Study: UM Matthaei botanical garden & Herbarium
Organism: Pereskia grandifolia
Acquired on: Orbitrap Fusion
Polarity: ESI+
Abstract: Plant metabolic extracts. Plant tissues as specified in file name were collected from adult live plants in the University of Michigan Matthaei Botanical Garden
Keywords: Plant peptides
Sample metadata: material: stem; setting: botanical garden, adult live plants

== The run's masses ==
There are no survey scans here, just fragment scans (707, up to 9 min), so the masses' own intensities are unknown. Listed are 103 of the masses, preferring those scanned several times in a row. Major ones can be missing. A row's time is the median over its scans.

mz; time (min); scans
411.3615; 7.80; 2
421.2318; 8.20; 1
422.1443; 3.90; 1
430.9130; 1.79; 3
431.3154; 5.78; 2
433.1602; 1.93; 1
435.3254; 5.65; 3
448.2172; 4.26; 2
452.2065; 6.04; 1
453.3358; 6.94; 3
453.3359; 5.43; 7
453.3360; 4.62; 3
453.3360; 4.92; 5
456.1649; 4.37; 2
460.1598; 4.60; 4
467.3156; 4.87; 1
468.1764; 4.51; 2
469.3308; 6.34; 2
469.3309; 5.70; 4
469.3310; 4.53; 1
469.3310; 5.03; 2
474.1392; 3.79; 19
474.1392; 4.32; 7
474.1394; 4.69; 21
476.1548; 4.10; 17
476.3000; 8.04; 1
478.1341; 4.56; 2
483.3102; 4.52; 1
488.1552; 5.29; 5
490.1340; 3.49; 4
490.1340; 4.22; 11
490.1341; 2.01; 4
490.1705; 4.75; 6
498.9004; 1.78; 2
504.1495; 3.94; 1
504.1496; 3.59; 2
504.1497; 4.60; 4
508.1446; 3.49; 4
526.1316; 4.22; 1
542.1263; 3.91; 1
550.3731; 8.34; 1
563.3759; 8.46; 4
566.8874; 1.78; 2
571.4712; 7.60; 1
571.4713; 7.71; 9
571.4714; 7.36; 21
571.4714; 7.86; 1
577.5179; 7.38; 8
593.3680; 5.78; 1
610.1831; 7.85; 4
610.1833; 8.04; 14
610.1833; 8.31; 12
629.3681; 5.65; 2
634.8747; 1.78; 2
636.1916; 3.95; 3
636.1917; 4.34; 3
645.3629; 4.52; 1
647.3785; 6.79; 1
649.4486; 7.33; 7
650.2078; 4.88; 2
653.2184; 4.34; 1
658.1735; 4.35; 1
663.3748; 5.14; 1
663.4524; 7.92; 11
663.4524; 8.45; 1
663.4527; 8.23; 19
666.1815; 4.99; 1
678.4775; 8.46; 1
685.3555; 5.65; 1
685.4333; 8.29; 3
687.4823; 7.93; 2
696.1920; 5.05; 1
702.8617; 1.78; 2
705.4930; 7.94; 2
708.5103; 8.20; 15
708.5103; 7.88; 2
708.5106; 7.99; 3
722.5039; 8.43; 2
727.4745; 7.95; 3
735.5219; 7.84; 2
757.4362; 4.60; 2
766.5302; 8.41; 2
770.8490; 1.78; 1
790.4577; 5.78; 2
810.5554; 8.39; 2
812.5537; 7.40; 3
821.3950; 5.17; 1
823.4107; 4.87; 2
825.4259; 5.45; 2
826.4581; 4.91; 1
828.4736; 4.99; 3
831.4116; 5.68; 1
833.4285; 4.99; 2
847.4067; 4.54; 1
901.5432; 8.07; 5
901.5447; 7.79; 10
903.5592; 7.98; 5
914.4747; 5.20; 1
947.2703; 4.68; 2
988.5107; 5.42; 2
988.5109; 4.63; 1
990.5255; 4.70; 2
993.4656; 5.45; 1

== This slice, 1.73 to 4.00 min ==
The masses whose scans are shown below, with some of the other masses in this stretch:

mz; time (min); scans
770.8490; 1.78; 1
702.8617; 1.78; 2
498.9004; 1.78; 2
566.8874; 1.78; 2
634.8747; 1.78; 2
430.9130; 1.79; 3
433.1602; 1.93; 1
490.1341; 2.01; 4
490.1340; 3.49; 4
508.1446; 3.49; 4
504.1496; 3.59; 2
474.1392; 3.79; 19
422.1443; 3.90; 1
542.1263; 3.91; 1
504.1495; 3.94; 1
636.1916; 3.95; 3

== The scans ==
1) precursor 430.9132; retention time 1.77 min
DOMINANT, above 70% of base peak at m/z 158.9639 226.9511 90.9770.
Reads as salt cluster ion. Confidence 0.80.

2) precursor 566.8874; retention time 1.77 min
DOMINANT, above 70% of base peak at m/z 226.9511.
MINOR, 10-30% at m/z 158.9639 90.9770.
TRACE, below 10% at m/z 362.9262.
Reads as salt cluster ion. Confidence 0.80.

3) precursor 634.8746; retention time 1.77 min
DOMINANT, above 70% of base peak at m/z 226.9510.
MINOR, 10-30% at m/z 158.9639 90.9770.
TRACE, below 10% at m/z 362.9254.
Reads as salt cluster ion. Confidence 0.80.

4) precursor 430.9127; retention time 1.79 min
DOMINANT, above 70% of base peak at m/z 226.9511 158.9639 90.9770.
Reads as salt cluster ion. Confidence 0.80.

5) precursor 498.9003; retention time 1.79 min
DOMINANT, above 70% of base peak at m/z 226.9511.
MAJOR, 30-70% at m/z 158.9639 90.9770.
Reads as salt cluster ion. Confidence 0.96.

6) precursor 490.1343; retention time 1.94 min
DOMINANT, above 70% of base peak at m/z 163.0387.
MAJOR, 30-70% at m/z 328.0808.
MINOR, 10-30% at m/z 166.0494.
Likely formula C23H23NO11 ([M+H]+, ion C23H24NO11+). Confidence 0.75.
Peaks: 163.0387 C9H7O3+ | 166.0494 C8H8NO3+ | 328.0808 C17H14NO6+

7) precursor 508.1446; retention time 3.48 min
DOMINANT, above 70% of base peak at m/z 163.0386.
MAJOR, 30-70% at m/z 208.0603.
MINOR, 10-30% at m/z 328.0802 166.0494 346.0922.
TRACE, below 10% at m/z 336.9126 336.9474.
The ion is C23H26NO12+. Confidence 0.97.
Peaks: 163.0386 C9H7O3+ | 166.0494 C8H8NO3+ | 208.0603 C10H10NO4+ | 328.0802 C17H14NO6+ | 346.0922 C17H16NO7+

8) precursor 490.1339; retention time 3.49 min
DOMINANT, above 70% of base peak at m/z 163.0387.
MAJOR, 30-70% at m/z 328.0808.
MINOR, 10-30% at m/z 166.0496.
Likely formula C23H23NO11 ([M+H]+, ion C23H24NO11+). Confidence 0.75. Class: Organooxygen compounds.
Peaks: 163.0387 C9H7O3+ | 166.0496 C8H8NO3+ | 328.0808 C17H14NO6+

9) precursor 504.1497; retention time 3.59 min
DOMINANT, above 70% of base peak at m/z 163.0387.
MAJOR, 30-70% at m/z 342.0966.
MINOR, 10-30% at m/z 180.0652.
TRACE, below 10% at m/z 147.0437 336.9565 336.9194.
The ion is C24H26NO11+. Confidence 0.99.
Peaks: 147.0437 C9H7O2+ | 163.0387 C9H7O3+ | 180.0652 C9H10NO3+ | 342.0966 C18H16NO6+

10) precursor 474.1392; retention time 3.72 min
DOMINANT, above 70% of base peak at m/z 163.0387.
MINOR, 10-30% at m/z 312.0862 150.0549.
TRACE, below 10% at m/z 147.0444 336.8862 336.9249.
The ion is C23H24NO10+. Confidence 0.90.
Peaks: 147.0444 C9H7O2+ | 150.0549 C8H8NO2+ | 163.0387 C9H7O3+ | 312.0862 C17H14NO5+

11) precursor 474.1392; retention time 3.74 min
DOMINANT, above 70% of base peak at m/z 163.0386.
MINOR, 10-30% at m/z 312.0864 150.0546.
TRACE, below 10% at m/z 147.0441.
The ion is C23H24NO10+. Confidence 0.90.
Peaks: 147.0441 C9H7O2+ | 150.0546 C8H8NO2+ | 163.0386 C9H7O3+ | 312.0864 C17H14NO5+

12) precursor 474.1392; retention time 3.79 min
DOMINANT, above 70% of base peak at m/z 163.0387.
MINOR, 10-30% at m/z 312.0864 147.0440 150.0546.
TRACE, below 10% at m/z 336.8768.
The ion is C23H24NO10+. Confidence 0.90.
Peaks: 147.0440 C9H7O2+ | 150.0546 C8H8NO2+ | 163.0387 C9H7O3+ | 312.0864 C17H14NO5+

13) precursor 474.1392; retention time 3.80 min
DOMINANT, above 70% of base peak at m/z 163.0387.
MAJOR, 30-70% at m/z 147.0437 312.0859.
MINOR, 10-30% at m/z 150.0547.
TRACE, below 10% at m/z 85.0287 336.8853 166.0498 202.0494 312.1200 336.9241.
Tentative composition C23H24NO10+. Confidence 0.73.
Peaks: 85.0287 C4H5O2+ | 147.0437 C9H7O2+ | 150.0547 C8H8NO2+ | 163.0387 C9H7O3+ | 312.0859 C17H14NO5+

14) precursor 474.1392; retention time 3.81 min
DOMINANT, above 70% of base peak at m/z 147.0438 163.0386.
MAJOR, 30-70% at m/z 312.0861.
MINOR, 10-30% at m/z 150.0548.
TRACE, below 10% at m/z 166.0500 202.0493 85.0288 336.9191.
Tentative composition C23H24NO10+. Confidence 0.73.
Peaks: 85.0288 C4H5O2+ | 147.0438 C9H7O2+ | 150.0548 C8H8NO2+ | 163.0386 C9H7O3+ | 166.0500 C8H8NO3+ | 202.0493 C11H8NO3+ | 312.0861 C17H14NO5+

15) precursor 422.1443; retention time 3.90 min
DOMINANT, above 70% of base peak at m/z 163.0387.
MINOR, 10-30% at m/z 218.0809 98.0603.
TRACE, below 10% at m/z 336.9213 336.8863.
Tentative composition C20H24NO9+. Confidence 0.71.
Peaks: 163.0387 C9H7O3+ | 218.0809 C12H12NO3+

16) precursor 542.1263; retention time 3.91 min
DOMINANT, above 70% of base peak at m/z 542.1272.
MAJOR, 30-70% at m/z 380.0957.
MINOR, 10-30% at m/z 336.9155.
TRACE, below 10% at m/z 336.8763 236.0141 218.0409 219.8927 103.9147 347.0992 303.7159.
Tentative composition C24H25NNaO12+. Another ion of the same compound would help confirm this. Confidence 0.84.
Peaks: 347.0992 C14H19O10+ | 380.0957 C15H19NNaO9+ | 542.1272 C24H25NNaO12+ (precursor)

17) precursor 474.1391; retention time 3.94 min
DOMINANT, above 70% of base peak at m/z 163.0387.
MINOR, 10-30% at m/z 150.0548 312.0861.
Likely formula C23H23NO10 ([M+H]+, ion C23H24NO10+). Confidence 0.80.
Peaks: 150.0548 C8H8NO2+ | 163.0387 C9H7O3+ | 312.0861 C17H14NO5+

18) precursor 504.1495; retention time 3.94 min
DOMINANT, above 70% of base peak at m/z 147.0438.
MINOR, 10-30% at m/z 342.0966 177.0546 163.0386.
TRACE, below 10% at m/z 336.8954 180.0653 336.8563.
[M+H]+ of C24H25NO11; a weak lead is Oleracein A, O=C(O)C1Cc2cc(O)c(OC3OC(CO)C(O)C(O)C3O)cc2N1C(=O)C=Cc1ccc(O)cc1 or something close to it. Confidence 0.50.
Possible structures for C24H25NO11 [M+H]+ (probability): 0.42 Oleracein A, O=C(O)C1Cc2cc(O)c(OC3OC(CO)C(O)C(O)C3O)cc2N1C(=O)C=Cc1ccc(O)cc1 | 0.58 other
Peaks: 147.0438 C9H7O2+ | 163.0386 C9H7O3+ | 177.0546 C10H9O3+ | 180.0653 C9H10NO3+ | 342.0966 C18H16NO6+

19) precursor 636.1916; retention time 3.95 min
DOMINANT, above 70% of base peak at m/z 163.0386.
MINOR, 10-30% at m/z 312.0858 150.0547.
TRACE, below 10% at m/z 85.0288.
The ion is C29H34NO15+. Confidence 0.96. Class: Organooxygen compounds.
Peaks: 150.0547 C8H8NO2+ | 163.0386 C9H7O3+ | 312.0858 C17H14NO5+

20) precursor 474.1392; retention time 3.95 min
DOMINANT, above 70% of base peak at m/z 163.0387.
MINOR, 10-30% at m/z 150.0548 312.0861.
The ion is C23H24NO10+. Confidence 0.90.
Peaks: 150.0548 C8H8NO2+ | 163.0387 C9H7O3+ | 312.0861 C17H14NO5+

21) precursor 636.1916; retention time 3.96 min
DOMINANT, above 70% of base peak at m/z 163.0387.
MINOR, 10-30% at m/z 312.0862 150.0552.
The ion is C29H34NO15+. Confidence 0.96. Class: Organooxygen compounds.
Peaks: 150.0552 C8H8NO2+ | 163.0387 C9H7O3+ | 312.0862 C17H14NO5+

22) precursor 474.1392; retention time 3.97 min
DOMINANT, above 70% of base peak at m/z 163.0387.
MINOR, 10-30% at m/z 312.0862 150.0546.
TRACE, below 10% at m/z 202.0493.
The ion is C23H24NO10+. Confidence 0.90.
Peaks: 150.0546 C8H8NO2+ | 163.0387 C9H7O3+ | 202.0493 C11H8NO3+ | 312.0862 C17H14NO5+

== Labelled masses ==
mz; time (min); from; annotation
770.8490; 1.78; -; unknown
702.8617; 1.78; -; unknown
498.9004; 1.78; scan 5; probably a salt cluster ion
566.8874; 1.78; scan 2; probably a salt cluster ion
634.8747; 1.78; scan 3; probably a salt cluster ion
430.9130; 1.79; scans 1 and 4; probably a salt cluster ion
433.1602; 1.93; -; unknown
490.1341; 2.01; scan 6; probably C23H23NO11 [M+H]+
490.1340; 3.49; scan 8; probably C23H23NO11 [M+H]+
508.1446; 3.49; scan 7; C23H26NO12+
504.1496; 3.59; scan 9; C24H26NO11+
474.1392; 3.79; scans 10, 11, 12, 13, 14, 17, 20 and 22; probably C23H23NO10 [M+H]+
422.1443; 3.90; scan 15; tentatively C20H24NO9+
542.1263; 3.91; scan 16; tentatively C24H25NNaO12+
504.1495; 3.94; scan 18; tentatively Oleracein A or an isomer, C24H25NO11 [M+H]+
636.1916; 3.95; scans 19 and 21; C29H34NO15+